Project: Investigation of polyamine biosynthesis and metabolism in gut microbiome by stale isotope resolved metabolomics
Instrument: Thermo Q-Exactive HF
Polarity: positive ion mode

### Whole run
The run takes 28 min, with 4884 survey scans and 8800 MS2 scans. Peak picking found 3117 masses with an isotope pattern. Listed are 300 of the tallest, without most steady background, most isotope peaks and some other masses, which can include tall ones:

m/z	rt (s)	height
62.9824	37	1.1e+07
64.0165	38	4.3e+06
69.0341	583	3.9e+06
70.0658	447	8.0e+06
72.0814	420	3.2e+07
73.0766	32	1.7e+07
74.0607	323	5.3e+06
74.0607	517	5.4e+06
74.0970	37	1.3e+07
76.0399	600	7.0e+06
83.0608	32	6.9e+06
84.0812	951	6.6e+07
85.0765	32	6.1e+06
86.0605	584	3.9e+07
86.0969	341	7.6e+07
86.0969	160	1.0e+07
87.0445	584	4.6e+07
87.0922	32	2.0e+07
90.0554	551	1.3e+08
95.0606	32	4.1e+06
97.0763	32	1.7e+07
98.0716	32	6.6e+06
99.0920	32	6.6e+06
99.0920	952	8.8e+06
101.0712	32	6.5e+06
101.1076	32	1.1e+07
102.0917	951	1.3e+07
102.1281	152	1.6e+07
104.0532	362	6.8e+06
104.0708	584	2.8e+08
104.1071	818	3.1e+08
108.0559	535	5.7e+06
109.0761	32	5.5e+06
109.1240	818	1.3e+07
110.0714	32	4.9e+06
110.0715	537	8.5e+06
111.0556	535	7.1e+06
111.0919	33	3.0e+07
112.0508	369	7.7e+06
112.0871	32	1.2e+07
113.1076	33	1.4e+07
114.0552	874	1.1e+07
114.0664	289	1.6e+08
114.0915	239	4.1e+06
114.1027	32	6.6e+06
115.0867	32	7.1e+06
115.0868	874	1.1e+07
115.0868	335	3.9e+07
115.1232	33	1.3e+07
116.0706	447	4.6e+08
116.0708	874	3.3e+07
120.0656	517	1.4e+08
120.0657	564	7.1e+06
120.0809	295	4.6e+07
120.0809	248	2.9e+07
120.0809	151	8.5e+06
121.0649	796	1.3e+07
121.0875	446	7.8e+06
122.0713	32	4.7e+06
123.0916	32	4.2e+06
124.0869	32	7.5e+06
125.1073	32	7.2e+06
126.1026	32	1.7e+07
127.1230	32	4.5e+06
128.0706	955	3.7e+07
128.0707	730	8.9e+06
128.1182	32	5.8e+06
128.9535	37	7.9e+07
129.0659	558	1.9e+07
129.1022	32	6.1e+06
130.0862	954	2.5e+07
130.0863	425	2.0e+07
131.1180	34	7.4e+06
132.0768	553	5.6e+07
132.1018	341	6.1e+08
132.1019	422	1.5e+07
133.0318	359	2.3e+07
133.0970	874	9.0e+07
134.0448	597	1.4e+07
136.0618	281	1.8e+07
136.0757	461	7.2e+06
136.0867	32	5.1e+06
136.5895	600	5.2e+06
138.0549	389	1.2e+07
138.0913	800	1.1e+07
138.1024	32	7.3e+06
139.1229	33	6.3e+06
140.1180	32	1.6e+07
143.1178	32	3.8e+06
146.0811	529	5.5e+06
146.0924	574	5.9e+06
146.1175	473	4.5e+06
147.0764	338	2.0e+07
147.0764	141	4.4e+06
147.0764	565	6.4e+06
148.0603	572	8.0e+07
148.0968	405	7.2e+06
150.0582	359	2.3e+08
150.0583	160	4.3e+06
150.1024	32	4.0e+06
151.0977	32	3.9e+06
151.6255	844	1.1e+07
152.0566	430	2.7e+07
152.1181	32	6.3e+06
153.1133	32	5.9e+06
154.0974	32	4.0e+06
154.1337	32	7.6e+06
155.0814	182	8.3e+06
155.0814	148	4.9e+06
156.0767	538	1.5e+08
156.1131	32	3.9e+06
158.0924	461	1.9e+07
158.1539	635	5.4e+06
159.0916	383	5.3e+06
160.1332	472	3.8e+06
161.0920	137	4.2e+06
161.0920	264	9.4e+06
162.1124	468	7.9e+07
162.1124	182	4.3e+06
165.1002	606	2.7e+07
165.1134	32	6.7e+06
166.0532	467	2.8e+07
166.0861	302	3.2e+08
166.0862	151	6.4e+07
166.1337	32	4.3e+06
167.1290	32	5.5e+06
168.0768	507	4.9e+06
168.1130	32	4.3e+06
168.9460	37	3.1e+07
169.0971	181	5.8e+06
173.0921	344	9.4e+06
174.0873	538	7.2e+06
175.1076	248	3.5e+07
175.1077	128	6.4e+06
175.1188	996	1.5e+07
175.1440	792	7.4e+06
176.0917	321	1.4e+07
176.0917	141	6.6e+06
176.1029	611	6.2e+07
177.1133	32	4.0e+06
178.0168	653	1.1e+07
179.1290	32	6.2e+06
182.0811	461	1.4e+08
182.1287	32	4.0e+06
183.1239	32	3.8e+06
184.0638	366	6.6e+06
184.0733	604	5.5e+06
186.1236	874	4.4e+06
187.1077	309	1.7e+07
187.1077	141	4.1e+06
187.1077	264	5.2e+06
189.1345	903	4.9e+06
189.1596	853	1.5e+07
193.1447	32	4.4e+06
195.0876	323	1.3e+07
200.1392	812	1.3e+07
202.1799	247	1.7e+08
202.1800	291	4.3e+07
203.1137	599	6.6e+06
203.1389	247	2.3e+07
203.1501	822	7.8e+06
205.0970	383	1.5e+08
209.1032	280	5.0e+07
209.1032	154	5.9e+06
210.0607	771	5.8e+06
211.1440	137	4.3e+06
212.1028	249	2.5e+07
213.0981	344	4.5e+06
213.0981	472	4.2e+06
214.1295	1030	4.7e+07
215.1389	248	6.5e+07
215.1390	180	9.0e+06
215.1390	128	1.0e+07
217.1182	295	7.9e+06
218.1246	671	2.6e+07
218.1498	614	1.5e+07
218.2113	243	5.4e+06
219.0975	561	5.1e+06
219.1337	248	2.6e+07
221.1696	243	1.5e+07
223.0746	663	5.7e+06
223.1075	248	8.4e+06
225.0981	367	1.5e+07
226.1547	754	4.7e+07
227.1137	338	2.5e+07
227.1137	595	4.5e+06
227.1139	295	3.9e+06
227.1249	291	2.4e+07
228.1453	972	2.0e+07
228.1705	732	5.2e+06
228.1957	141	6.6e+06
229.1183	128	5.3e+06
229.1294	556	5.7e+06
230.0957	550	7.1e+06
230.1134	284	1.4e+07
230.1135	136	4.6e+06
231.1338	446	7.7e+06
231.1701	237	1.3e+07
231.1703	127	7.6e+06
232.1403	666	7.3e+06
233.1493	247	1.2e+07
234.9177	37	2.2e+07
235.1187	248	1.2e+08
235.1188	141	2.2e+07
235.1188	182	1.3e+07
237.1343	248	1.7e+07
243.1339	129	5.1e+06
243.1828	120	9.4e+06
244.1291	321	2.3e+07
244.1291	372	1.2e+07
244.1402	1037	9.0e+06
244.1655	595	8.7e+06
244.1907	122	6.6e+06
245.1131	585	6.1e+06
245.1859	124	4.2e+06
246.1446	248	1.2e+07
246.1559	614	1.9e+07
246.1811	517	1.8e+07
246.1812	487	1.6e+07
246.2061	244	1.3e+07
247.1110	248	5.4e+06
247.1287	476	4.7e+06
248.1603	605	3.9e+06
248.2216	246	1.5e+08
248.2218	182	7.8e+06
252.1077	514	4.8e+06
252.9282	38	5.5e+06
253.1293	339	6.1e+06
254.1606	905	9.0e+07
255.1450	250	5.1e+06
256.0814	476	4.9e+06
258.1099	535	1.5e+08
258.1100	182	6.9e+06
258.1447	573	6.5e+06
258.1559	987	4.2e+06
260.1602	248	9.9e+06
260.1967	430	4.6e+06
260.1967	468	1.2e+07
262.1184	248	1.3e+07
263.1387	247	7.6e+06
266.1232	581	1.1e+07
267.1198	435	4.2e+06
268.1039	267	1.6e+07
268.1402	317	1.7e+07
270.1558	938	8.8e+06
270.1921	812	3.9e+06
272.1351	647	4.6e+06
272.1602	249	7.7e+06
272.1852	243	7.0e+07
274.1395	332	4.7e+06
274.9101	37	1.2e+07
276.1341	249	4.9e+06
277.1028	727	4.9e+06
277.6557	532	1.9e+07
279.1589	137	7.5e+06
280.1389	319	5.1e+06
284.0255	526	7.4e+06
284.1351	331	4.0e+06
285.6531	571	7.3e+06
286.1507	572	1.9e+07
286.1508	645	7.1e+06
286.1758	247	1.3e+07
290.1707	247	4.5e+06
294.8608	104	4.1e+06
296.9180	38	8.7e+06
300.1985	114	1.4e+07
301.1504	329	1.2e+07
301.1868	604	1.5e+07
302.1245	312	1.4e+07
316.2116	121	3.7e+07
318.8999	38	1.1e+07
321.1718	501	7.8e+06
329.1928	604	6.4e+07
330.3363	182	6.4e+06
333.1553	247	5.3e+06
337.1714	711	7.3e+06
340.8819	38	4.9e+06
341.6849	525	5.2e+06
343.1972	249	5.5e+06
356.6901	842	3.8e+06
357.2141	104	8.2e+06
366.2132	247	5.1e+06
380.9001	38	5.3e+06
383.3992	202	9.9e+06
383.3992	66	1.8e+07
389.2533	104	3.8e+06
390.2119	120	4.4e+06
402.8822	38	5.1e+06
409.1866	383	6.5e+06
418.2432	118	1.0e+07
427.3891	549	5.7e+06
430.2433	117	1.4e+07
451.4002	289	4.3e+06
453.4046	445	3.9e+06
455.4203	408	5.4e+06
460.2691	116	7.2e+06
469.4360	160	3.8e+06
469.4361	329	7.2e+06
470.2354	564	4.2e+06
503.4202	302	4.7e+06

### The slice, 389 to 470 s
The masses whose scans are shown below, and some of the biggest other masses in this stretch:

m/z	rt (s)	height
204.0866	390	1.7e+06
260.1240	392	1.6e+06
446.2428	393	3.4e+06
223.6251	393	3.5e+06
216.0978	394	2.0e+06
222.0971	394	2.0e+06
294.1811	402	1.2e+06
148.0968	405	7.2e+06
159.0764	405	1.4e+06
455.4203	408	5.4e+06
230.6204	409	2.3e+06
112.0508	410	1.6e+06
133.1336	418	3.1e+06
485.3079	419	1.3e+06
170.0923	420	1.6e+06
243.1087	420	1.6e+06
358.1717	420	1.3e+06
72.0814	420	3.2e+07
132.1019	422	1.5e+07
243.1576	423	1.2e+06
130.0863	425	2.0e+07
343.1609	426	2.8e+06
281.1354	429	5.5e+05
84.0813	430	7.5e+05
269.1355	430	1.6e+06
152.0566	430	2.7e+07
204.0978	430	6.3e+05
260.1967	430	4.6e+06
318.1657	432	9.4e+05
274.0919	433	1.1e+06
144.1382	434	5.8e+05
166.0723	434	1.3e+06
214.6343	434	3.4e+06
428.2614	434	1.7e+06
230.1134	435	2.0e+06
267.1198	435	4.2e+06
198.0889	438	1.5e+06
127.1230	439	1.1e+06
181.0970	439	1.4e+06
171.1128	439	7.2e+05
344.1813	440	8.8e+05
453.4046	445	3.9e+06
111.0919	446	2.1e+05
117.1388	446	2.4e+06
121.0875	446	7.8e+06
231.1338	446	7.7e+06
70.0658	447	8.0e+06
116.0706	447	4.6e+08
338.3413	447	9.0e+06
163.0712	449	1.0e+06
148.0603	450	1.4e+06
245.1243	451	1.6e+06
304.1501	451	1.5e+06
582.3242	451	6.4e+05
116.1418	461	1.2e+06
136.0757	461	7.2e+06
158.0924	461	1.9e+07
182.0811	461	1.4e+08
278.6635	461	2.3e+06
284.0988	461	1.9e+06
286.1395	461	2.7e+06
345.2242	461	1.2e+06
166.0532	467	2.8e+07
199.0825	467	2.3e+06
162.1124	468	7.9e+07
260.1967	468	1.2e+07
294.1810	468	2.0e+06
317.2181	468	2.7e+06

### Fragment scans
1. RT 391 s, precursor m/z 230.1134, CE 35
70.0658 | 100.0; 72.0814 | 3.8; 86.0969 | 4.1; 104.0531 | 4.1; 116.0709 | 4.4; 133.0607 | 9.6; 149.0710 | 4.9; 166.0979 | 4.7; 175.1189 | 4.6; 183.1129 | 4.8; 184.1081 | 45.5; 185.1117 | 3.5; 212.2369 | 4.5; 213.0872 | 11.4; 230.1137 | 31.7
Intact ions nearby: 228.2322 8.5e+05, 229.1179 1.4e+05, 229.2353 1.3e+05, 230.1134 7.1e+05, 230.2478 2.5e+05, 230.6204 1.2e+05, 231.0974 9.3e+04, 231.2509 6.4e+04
Likely formula C9H15N3O4 ([M+H]+, ion C9H16N3O4+).
Fragment ions: m/z 70.0658 C4H8N+ | m/z 86.0969 C5H12N+ | m/z 116.0709 C5H10NO2+ | m/z 133.0607 C4H9N2O3+ | m/z 149.0710 C8H9N2O+ | m/z 166.0979 C8H12N3O+ | m/z 184.1081 C8H14N3O2+ | m/z 213.0872 C9H13N2O4+ | m/z 230.1137 C9H16N3O4+ precursor
Candidates for C9H15N3O4 [M+H]+, with the chance of each: prolylasparagine, NC(=O)CC(NC(=O)C1CCCN1)C(=O)O: 0.21 | something else: 0.79

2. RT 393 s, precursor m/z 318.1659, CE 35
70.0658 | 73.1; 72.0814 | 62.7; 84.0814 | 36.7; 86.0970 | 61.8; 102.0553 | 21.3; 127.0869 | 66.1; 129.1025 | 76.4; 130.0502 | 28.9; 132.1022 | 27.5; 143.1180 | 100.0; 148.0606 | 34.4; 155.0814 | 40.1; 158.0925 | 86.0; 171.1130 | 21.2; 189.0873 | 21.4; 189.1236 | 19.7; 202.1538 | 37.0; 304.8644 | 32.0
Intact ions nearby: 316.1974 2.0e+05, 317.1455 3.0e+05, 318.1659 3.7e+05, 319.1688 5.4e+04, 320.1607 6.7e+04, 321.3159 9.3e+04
Likely formula C13H23N3O6 ([M+H]+, ion C13H24N3O6+). Class: Polypeptides.
Fragment ions: m/z 70.0658 C4H8N+ | m/z 72.0814 C4H10N+ | m/z 84.0814 C5H10N+ | m/z 86.0970 C5H12N+ | m/z 102.0553 C4H8NO2+ | m/z 127.0869 C6H11N2O+ | m/z 129.1025 C6H13N2O+ | m/z 130.0502 C5H8NO3+ | m/z 132.1022 C6H14NO2+ | m/z 143.1180 C7H15N2O+ | m/z 148.0606 C5H10NO4+ | m/z 155.0814 C7H11N2O2+ | m/z 158.0925 C6H12N3O2+ | m/z 171.1130 C8H15N2O2+ | m/z 189.0873 C7H13N2O4+ | m/z 189.1236 C8H17N2O3+
Candidates for C13H23N3O6 [M+H]+, with the chance of each: Ala-Val-Glu, CC(N)C(=O)NC(C(=O)NC(CCC(=O)O)C(=O)O)C(C)C: 0.11 | something else: 0.89

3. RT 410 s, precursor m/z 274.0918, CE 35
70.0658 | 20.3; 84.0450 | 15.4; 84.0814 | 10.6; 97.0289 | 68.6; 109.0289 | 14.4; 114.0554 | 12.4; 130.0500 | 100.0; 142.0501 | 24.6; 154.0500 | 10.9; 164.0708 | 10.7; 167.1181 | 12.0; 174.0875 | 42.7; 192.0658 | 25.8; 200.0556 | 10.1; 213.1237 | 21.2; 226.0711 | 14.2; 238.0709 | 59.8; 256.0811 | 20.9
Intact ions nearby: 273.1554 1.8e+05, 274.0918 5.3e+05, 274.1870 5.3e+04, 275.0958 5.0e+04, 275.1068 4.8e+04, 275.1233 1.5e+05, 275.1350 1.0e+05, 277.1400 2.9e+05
The ion is C11H16NO7+. Class: Carboxylic acids and derivatives.
Fragment ions: m/z 70.0658 C4H8N+ | m/z 84.0450 C4H6NO+ | m/z 84.0814 C5H10N+ | m/z 97.0289 C5H5O2+ | m/z 109.0289 C6H5O2+ | m/z 114.0554 C5H8NO2+ | m/z 130.0500 C5H8NO3+ | m/z 142.0501 C6H8NO3+ | m/z 154.0500 C7H8NO3+ | m/z 164.0708 C9H10NO2+ | m/z 192.0658 C10H10NO3+ | m/z 200.0556 C8H10NO5+ | m/z 226.0711 C10H12NO5+ | m/z 238.0709 C11H12NO5+
Candidates for C11H17NO8 [M+H-H2O]+, with the chance of each: N-Fructosyl pyroglutamate, O=C(O)C1CCC(=O)N1CC1(O)OC(CO)C(O)C1O: 0.12 | O=C(O)C1CCC(=O)N1CC1(O)OCC(O)C(O)C1O: 0.07 | O=C(CN1C(=O)CCC1C(=O)O)C(O)C(O)C(O)CO: 0.04 | something else: 0.77

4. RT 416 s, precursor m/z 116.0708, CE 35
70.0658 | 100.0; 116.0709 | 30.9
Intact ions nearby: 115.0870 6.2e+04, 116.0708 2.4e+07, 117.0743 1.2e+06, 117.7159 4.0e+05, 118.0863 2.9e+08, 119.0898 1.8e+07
Likely Proline, O=C(O)C1CCCN1 or a close isomer (C5H9NO2, [M+H]+). Class: Carboxylic acids and derivatives.
Fragment ions: m/z 70.0658 C4H8N+ | m/z 116.0709 C5H10NO2+ precursor
Candidates for C5H9NO2 [M+H]+, with the chance of each: Proline, O=C(O)C1CCCN1: 0.31 | something else: 0.69

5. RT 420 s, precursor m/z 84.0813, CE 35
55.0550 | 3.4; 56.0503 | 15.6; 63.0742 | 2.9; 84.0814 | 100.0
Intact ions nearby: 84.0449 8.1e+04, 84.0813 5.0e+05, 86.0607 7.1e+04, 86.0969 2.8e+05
The ion is C5H10N+.
Fragment ions: m/z 55.0550 C4H7+ | m/z 56.0503 C3H6N+ | m/z 84.0814 C5H10N+ precursor
Candidates for C5H9N [M+H]+, with the chance of each: Pentanenitrile, CCCCC#N: 0.13 | 2-Methylbutyronitrile, CCC(C)C#N: 0.03 | 2-methyl-1-azabicyclo[1.1.1]pentane, CC1C2CN1C2: 0.03 | something else: 0.81

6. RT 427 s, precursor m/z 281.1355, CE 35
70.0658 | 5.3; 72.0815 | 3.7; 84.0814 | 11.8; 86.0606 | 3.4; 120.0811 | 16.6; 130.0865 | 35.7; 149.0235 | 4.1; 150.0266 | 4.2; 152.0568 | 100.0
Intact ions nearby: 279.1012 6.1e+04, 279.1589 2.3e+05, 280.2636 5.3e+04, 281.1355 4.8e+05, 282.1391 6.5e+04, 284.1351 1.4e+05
Likely formula C11H16N6O3 ([M+H]+, ion C11H17N6O3+).
Fragment ions: m/z 70.0658 C4H8N+ | m/z 84.0814 C5H10N+ | m/z 120.0811 C8H10N+ | m/z 130.0865 C6H12NO2+ | m/z 152.0568 C5H6N5O+

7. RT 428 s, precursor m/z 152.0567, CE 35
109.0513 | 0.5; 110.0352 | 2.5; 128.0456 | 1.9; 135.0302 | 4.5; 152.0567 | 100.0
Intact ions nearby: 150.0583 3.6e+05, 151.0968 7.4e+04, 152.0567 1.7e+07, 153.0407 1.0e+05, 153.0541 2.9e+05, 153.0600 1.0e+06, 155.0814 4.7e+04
The ion is C5H6N5O+. Class: Imidazopyrimidines.
Fragment ions: m/z 109.0513 C4H5N4+ | m/z 110.0352 C4H4N3O+ | m/z 135.0302 C5H3N4O+ | m/z 152.0567 C5H6N5O+ precursor

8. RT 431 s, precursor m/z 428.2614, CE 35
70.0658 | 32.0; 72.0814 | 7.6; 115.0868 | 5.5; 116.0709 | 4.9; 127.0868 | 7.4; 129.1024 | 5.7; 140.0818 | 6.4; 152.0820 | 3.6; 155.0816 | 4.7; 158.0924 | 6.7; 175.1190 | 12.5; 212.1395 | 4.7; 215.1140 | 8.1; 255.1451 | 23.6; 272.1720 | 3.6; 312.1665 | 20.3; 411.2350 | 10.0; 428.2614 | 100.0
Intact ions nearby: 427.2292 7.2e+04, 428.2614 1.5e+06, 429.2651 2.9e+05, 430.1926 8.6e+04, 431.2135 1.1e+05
Likely formula C18H33N7O5 ([M+H]+, ion C18H34N7O5+). Class: Polypeptides.
Fragment ions: m/z 70.0658 C4H8N+ | m/z 72.0814 C4H10N+ | m/z 115.0868 C5H11N2O+ | m/z 116.0709 C5H10NO2+ | m/z 127.0868 C6H11N2O+ | m/z 129.1024 C6H13N2O+ | m/z 140.0818 C6H10N3O+ | m/z 152.0820 C7H10N3O+ | m/z 155.0816 C7H11N2O2+ | m/z 158.0924 C6H12N3O2+ | m/z 175.1190 C6H15N4O2+ | m/z 212.1395 C10H18N3O2+ | m/z 215.1140 C8H15N4O3+ | m/z 255.1451 C11H19N4O3+ | m/z 272.1720 C11H22N5O3+ | m/z 312.1665 C13H22N5O4+ | m/z 411.2350 C18H31N6O5+ | m/z 428.2614 C18H34N7O5+ precursor

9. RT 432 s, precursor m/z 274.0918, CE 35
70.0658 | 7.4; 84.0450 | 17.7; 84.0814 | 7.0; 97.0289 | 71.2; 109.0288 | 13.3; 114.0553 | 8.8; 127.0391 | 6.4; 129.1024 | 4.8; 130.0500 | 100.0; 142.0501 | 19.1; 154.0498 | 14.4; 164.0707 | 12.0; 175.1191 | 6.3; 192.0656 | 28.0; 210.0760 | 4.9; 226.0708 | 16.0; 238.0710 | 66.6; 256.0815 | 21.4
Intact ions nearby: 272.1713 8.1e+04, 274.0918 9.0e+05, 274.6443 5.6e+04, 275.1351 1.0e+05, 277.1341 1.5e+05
The ion is C11H16NO7+. Class: Carboxylic acids and derivatives.
Fragment ions: m/z 70.0658 C4H8N+ | m/z 84.0450 C4H6NO+ | m/z 84.0814 C5H10N+ | m/z 97.0289 C5H5O2+ | m/z 109.0288 C6H5O2+ | m/z 114.0553 C5H8NO2+ | m/z 127.0391 C6H7O3+ | m/z 130.0500 C5H8NO3+ | m/z 142.0501 C6H8NO3+ | m/z 154.0498 C7H8NO3+ | m/z 164.0707 C9H10NO2+ | m/z 192.0656 C10H10NO3+ | m/z 210.0760 C10H12NO4+ | m/z 226.0708 C10H12NO5+ | m/z 238.0710 C11H12NO5+ | m/z 256.0815 C11H14NO6+
Candidates for C11H17NO8 [M+H-H2O]+, with the chance of each: N-Fructosyl pyroglutamate, O=C(O)C1CCC(=O)N1CC1(O)OC(CO)C(O)C1O: 0.12 | O=C(O)C1CCC(=O)N1CC1(O)OCC(O)C(O)C1O: 0.07 | O=C(CN1C(=O)CCC1C(=O)O)C(O)C(O)C(O)CO: 0.04 | something else: 0.77

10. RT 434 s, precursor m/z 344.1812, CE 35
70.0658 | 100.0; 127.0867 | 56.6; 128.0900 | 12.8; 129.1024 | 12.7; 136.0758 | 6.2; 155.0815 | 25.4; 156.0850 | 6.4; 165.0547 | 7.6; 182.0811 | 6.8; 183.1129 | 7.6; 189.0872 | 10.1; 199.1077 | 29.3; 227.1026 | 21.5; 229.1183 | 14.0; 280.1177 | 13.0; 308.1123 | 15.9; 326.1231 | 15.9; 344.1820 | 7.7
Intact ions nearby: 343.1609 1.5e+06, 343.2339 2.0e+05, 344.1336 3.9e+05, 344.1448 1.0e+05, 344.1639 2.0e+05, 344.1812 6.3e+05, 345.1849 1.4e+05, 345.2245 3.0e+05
Likely formula C15H25N3O6 ([M+H]+, ion C15H26N3O6+).
Fragment ions: m/z 70.0658 C4H8N+ | m/z 127.0867 C6H11N2O+ | m/z 129.1024 C6H13N2O+ | m/z 136.0758 C8H10NO+ | m/z 155.0815 C7H11N2O2+ | m/z 165.0547 C9H9O3+ | m/z 182.0811 C9H12NO3+ | m/z 183.1129 C9H15N2O2+ | m/z 189.0872 C7H13N2O4+ | m/z 199.1077 C9H15N2O3+ | m/z 227.1026 C10H15N2O4+ | m/z 229.1183 C10H17N2O4+ | m/z 280.1177 C14H18NO5+ | m/z 344.1820 C15H26N3O6+ precursor

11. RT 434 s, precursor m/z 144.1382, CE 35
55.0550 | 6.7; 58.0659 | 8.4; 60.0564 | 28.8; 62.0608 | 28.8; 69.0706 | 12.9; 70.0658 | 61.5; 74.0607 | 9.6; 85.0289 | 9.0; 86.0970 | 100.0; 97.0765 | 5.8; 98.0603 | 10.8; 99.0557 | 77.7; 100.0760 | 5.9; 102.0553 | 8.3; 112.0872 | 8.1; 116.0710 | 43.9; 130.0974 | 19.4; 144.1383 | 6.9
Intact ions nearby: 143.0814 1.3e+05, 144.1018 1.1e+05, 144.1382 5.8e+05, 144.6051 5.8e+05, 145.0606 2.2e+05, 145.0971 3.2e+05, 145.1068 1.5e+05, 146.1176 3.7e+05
The ion is C8H18NO+.
Fragment ions: m/z 55.0550 C4H7+ | m/z 58.0659 C3H8N+ | m/z 62.0608 C2H8NO+ | m/z 69.0706 C5H9+ | m/z 70.0658 C4H8N+ | m/z 74.0607 C3H8NO+ | m/z 86.0970 C5H12N+ | m/z 100.0760 C5H10NO+ | m/z 144.1383 C8H18NO+ precursor

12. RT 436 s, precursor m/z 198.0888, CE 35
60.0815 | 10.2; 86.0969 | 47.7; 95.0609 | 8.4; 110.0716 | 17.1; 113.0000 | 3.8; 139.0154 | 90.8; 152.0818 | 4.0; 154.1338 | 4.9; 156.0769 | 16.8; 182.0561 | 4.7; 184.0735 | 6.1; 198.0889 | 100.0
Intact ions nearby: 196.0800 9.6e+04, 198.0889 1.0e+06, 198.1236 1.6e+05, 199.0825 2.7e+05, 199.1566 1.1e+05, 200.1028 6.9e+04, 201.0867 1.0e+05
The ion is C6H17NO4P+.
Fragment ions: m/z 60.0815 C3H10N+ | m/z 86.0969 C5H12N+ | m/z 113.0000 CH6O4P+ | m/z 139.0154 C3H8O4P+ | m/z 184.0735 C5H15NO4P+ | m/z 198.0889 C6H17NO4P+ precursor
Candidates for C6H16NO4P [M+H]+, with the chance of each: 2-[hydroxy(methoxy)phosphoryl]oxyethyl-trimethylazanium, COP(=O)([O-])OCC[N+](C)(C)C: 0.24 | something else: 0.76

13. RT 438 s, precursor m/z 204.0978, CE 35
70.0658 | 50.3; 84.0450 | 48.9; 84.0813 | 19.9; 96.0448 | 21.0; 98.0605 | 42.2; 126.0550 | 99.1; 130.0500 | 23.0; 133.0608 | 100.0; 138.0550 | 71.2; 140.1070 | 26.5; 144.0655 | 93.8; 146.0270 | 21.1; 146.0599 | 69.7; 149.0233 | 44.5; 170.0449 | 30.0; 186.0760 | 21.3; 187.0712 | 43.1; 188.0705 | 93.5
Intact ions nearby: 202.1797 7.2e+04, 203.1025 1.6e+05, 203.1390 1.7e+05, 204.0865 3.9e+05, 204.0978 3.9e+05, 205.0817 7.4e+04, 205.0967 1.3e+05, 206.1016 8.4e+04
Tentative composition C7H14N3O4+.
Fragment ions: m/z 70.0658 C4H8N+ | m/z 84.0450 C4H6NO+ | m/z 84.0813 C5H10N+ | m/z 96.0448 C5H6NO+ | m/z 98.0605 C5H8NO+ | m/z 126.0550 C6H8NO2+ | m/z 130.0500 C5H8NO3+ | m/z 133.0608 C4H9N2O3+ | m/z 144.0655 C6H10NO3+ | m/z 187.0712 C7H11N2O4+

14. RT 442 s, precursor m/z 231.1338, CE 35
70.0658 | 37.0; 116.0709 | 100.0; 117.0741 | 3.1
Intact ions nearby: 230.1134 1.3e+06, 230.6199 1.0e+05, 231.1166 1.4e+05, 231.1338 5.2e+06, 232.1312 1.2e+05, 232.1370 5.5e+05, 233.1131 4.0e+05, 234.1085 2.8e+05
This mass peaks at the same time as that of scan 4, and together they fit one molecule, C5H9NO2, as [M+H]+ there and [2M+H]+ here. The ion is then C10H19N2O4+.
Fragment ions: m/z 70.0658 C4H8N+ | m/z 116.0709 C5H10NO2+

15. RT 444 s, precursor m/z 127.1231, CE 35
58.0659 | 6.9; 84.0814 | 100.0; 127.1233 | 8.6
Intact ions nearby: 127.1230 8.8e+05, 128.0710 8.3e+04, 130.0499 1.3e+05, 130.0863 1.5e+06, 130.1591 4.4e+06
The ion is C7H15N2+.
Fragment ions: m/z 58.0659 C3H8N+ | m/z 84.0814 C5H10N+ | m/z 127.1233 C7H15N2+ precursor

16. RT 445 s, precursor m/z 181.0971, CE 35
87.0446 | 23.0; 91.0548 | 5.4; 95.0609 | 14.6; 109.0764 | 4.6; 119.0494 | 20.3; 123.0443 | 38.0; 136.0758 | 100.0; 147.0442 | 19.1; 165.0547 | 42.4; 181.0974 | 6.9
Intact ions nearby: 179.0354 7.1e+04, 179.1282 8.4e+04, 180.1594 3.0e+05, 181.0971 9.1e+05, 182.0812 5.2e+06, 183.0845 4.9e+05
The ion is C9H13N2O2+.
Fragment ions: m/z 87.0446 C4H7O2+ | m/z 91.0548 C7H7+ | m/z 95.0609 C5H7N2+ | m/z 109.0764 C6H9N2+ | m/z 119.0494 C8H7O+ | m/z 123.0443 C7H7O2+ | m/z 136.0758 C8H10NO+ | m/z 181.0974 C9H13N2O2+ precursor

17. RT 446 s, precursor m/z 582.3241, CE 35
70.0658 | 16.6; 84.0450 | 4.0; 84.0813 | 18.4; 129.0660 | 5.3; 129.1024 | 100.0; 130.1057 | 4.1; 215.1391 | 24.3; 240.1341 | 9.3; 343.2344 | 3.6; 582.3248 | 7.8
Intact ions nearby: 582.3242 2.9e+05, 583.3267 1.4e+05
Likely formula C26H43N7O8 ([M+H]+, ion C26H44N7O8+). Class: Polypeptides.
Fragment ions: m/z 70.0658 C4H8N+ | m/z 84.0450 C4H6NO+ | m/z 84.0813 C5H10N+ | m/z 129.0660 C5H9N2O2+ | m/z 129.1024 C6H13N2O+ | m/z 215.1391 C10H19N2O3+ | m/z 240.1341 C11H18N3O3+ | m/z 582.3248 C26H44N7O8+ precursor
Candidates for C26H43N7O8 [M+H]+, with the chance of each: CC(C)C(NC(=O)C1CCCN1C(=O)C(CCCCN)NC(=O)C(CCC(N)=O)NC(=O)C1CCC(=O)N1)C(=O)O (in silico): 0.21 | something else: 0.79

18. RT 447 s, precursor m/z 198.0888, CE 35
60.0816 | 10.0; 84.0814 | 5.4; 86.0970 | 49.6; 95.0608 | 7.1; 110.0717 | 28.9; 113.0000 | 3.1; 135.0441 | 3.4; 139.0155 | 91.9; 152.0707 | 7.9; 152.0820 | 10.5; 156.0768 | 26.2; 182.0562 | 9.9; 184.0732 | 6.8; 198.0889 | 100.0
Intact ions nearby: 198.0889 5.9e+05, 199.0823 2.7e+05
Likely formula C8H17NO2 ([M+K]+, ion C8H17KNO2+). Class: Carboxylic acids and derivatives. This ion alone may not settle the call.
Fragment ions: m/z 60.0816 C3H10N+ | m/z 84.0814 C5H10N+ | m/z 86.0970 C5H12N+ | m/z 139.0155 C5H8KO2+ | m/z 198.0889 C8H17KNO2+ precursor

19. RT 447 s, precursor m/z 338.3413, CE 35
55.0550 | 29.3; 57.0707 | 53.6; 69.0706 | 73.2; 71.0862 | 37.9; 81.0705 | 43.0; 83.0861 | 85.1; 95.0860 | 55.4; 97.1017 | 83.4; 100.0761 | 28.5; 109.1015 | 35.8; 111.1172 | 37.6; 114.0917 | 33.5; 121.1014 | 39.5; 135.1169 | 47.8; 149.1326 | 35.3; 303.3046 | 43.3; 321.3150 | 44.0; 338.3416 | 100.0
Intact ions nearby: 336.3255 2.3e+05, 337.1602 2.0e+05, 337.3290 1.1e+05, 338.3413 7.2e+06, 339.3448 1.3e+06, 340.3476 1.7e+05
The ion is C22H44NO+. Class: Fatty Acyls.
Fragment ions: m/z 55.0550 C4H7+ | m/z 57.0707 C4H9+ | m/z 69.0706 C5H9+ | m/z 71.0862 C5H11+ | m/z 81.0705 C6H9+ | m/z 83.0861 C6H11+ | m/z 95.0860 C7H11+ | m/z 97.1017 C7H13+ | m/z 100.0761 C5H10NO+ | m/z 109.1015 C8H13+ | m/z 111.1172 C8H15+ | m/z 114.0917 C6H12NO+ | m/z 121.1014 C9H13+ | m/z 135.1169 C10H15+ | m/z 149.1326 C11H17+ | m/z 303.3046 C22H39+ | m/z 321.3150 C22H41O+ | m/z 338.3416 C22H44NO+ precursor

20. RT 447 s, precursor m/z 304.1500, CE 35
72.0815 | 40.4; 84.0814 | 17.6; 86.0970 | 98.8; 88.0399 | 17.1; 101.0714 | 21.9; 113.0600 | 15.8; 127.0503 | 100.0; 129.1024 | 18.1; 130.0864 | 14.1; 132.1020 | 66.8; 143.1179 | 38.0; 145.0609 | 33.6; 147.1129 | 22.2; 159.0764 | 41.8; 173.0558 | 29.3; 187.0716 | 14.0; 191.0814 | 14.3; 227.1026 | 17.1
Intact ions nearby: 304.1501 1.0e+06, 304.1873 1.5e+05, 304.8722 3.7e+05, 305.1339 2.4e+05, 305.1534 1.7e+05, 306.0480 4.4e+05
Likely formula C12H21N3O6 ([M+H]+, ion C12H22N3O6+).
Fragment ions: m/z 72.0815 C4H10N+ | m/z 84.0814 C5H10N+ | m/z 86.0970 C5H12N+ | m/z 88.0399 C3H6NO2+ | m/z 101.0714 C4H9N2O+ | m/z 113.0600 C6H9O2+ | m/z 127.0503 C5H7N2O2+ | m/z 129.1024 C6H13N2O+ | m/z 130.0864 C6H12NO2+ | m/z 132.1020 C6H14NO2+ | m/z 143.1179 C7H15N2O+ | m/z 145.0609 C5H9N2O3+ | m/z 147.1129 C6H15N2O2+ | m/z 159.0764 C6H11N2O3+ | m/z 173.0558 C6H9N2O4+ | m/z 187.0716 C7H11N2O4+ | m/z 191.0814 C10H11N2O2+ | m/z 227.1026 C10H15N2O4+

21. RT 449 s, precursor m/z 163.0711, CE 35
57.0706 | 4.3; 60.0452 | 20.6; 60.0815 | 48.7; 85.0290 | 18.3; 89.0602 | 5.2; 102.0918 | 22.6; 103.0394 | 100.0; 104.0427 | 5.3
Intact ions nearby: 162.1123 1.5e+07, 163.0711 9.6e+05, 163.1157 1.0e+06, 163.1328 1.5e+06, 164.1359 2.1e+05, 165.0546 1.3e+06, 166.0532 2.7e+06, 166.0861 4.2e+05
Likely formula C5H10N2O4 ([M+H]+, ion C5H11N2O4+).
Fragment ions: m/z 57.0706 C4H9+ | m/z 60.0452 C2H6NO+ | m/z 60.0815 C3H10N+ | m/z 85.0290 C4H5O2+ | m/z 89.0602 C4H9O2+ | m/z 103.0394 C4H7O3+

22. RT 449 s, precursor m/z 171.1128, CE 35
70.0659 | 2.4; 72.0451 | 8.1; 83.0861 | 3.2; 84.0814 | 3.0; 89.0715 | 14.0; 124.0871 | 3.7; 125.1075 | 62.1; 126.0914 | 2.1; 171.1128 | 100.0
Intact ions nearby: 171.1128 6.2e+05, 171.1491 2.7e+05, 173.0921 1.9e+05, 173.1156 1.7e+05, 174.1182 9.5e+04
Likely formula C8H14N2O2 ([M+H]+, ion C8H15N2O2+). Class: Carboxylic acids and derivatives.
Fragment ions: m/z 72.0451 C3H6NO+ | m/z 83.0861 C6H11+ | m/z 84.0814 C5H10N+ | m/z 89.0715 C3H9N2O+ | m/z 125.1075 C7H13N2+ | m/z 171.1128 C8H15N2O2+ precursor

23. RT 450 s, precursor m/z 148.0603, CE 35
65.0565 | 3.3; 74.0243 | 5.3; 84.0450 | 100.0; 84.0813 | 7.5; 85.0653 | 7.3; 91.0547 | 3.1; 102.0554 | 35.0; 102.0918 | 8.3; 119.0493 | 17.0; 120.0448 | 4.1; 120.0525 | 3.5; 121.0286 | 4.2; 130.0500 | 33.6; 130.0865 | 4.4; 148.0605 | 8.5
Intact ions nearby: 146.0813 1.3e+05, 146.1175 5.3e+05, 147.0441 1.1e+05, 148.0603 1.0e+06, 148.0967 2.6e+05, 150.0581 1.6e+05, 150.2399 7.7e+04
The ion is C5H10NO4+. Class: Carboxylic acids and derivatives. May be an in-source fragment.
Fragment ions: m/z 74.0243 C2H4NO2+ | m/z 84.0450 C4H6NO+ | m/z 102.0554 C4H8NO2+ | m/z 130.0500 C5H8NO3+ | m/z 148.0605 C5H10NO4+ precursor

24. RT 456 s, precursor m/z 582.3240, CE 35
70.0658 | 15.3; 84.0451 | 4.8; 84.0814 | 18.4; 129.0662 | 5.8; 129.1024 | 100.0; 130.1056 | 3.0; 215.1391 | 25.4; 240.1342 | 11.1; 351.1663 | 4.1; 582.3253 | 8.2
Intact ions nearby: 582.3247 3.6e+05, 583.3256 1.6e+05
Likely formula C26H43N7O8 ([M+H]+, ion C26H44N7O8+). Class: Polypeptides.
Fragment ions: m/z 70.0658 C4H8N+ | m/z 84.0451 C4H6NO+ | m/z 84.0814 C5H10N+ | m/z 129.0662 C5H9N2O2+ | m/z 129.1024 C6H13N2O+ | m/z 215.1391 C10H19N2O3+ | m/z 240.1342 C11H18N3O3+ | m/z 351.1663 C16H23N4O5+ | m/z 582.3253 C26H44N7O8+ precursor
Candidates for C26H43N7O8 [M+H]+, with the chance of each: CC(C)C(NC(=O)C1CCCN1C(=O)C(CCCCN)NC(=O)C(CCC(N)=O)NC(=O)C1CCC(=O)N1)C(=O)O (in silico): 0.21 | something else: 0.79

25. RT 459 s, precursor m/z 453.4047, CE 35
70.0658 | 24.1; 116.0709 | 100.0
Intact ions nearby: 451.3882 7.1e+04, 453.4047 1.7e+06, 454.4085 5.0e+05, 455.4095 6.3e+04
Formula C27H52N2O3 ([M+H]+), rings plus double bonds: 3. No structure assigned.
Fragment ions: m/z 70.0658 C4H8N+ | m/z 116.0709 C5H10NO2+

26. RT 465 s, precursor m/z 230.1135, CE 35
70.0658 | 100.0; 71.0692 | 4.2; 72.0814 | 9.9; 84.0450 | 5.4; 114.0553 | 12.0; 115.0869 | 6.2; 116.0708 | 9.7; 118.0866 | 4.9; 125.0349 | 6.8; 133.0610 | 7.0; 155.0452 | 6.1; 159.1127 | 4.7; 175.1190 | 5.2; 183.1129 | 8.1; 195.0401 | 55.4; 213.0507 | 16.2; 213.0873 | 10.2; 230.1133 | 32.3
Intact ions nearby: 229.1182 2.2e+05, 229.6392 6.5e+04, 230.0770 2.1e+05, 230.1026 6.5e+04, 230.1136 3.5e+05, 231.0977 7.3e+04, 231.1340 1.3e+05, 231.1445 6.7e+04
Likely formula C9H15N3O4 ([M+H]+, ion C9H16N3O4+).
Fragment ions: m/z 70.0658 C4H8N+ | m/z 72.0814 C4H10N+ | m/z 84.0450 C4H6NO+ | m/z 114.0553 C5H8NO2+ | m/z 115.0869 C5H11N2O+ | m/z 116.0708 C5H10NO2+ | m/z 118.0866 C5H12NO2+ | m/z 125.0349 C5H5N2O2+ | m/z 133.0610 C4H9N2O3+ | m/z 155.0452 C6H7N2O3+ | m/z 159.1127 C7H15N2O2+ | m/z 213.0873 C9H13N2O4+ | m/z 230.1133 C9H16N3O4+ precursor
Candidates for C9H15N3O4 [M+H]+, with the chance of each: prolylasparagine, NC(=O)CC(NC(=O)C1CCCN1)C(=O)O: 0.16 | something else: 0.84

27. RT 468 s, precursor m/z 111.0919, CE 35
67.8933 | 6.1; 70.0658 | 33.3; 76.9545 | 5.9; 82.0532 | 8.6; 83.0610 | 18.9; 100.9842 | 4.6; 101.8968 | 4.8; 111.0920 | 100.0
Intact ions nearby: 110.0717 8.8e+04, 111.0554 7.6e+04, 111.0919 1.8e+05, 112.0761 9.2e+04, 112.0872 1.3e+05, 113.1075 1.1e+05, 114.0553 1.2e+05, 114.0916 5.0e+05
The ion is C6H11N2+.
Fragment ions: m/z 70.0658 C4H8N+ | m/z 83.0610 C4H7N2+ | m/z 111.0920 C6H11N2+ precursor

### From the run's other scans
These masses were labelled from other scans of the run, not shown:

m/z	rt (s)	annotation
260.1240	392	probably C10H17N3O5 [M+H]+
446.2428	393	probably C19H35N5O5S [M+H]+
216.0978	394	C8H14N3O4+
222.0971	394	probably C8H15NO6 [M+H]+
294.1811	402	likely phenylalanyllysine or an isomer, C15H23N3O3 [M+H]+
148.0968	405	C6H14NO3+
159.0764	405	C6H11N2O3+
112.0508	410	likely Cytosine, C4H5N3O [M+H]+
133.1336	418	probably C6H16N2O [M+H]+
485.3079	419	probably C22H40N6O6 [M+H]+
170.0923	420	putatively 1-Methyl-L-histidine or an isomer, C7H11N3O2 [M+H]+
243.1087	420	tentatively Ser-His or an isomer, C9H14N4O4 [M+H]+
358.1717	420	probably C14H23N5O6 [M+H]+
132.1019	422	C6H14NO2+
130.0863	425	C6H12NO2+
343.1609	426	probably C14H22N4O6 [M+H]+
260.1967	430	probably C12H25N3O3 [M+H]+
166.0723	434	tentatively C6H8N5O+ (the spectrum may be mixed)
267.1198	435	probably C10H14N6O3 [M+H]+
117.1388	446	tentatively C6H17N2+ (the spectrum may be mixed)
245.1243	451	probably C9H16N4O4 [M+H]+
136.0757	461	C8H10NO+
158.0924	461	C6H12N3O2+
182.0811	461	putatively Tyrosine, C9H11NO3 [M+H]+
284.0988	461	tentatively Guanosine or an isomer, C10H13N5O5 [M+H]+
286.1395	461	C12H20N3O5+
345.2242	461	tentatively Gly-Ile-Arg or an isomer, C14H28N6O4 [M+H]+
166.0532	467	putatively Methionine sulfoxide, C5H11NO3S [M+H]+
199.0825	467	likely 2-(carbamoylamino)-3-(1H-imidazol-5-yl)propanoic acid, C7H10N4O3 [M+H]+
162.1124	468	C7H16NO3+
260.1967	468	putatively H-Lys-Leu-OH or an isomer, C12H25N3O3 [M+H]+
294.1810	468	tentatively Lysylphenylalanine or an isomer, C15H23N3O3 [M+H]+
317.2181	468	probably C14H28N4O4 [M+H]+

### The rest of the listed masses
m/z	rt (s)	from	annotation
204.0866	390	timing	probably [M+H-H2O]+ of the molecule that gives 222.0971 (C8H15NO6)
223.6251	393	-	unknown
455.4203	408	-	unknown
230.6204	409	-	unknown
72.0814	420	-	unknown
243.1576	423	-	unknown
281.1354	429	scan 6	probably C11H16N6O3 [M+H]+
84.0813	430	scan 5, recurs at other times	C5H10N+ (perhaps background, or a peak's tail)
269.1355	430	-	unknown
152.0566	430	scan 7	C5H6N5O+
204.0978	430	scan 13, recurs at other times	tentatively C7H14N3O4+ (perhaps background, or a peak's tail)
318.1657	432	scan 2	probably C13H23N3O6 [M+H]+
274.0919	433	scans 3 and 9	C11H16NO7+
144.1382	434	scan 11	C8H18NO+
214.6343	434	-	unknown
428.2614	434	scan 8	probably C18H33N7O5 [M+H]+
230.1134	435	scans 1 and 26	probably C9H15N3O4 [M+H]+
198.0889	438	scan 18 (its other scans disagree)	probably C8H17NO2 [M+K]+
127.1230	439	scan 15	C7H15N2+
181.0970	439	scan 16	C9H13N2O2+
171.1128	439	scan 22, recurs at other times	probably C8H14N2O2 [M+H]+ (perhaps background, or a peak's tail)
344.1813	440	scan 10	probably C15H25N3O6 [M+H]+
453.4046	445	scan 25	probably C27H52N2O3 [M+H]+
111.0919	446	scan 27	C6H11N2+
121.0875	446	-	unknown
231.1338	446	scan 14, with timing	probably [2M+H]+ of the molecule that gives 116.0706 (likely Proline or an isomer)
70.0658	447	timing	probably an in-source fragment of the molecule that gives 116.0706 (likely Proline or an isomer)
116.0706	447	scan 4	likely Proline or an isomer, C5H9NO2 [M+H]+
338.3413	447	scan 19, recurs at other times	C22H44NO+ (perhaps background, or a peak's tail)
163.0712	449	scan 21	probably C5H10N2O4 [M+H]+
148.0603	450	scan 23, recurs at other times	C5H10NO4+ (perhaps background, or a peak's tail)
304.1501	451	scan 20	probably C12H21N3O6 [M+H]+
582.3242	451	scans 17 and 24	probably C26H43N7O8 [M+H]+
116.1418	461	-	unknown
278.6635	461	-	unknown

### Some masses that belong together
- At 394 s, 2 masses probably come from one molecule, C8H15NO6: 222.0971 [M+H]+ and 204.0866 [M+H-H2O]+.
- At 447 s, 3 masses probably come from one molecule, likely Proline or an isomer (C5H9NO2): 116.0706 [M+H]+, 231.1338 [2M+H]+ and 70.0658 fragment.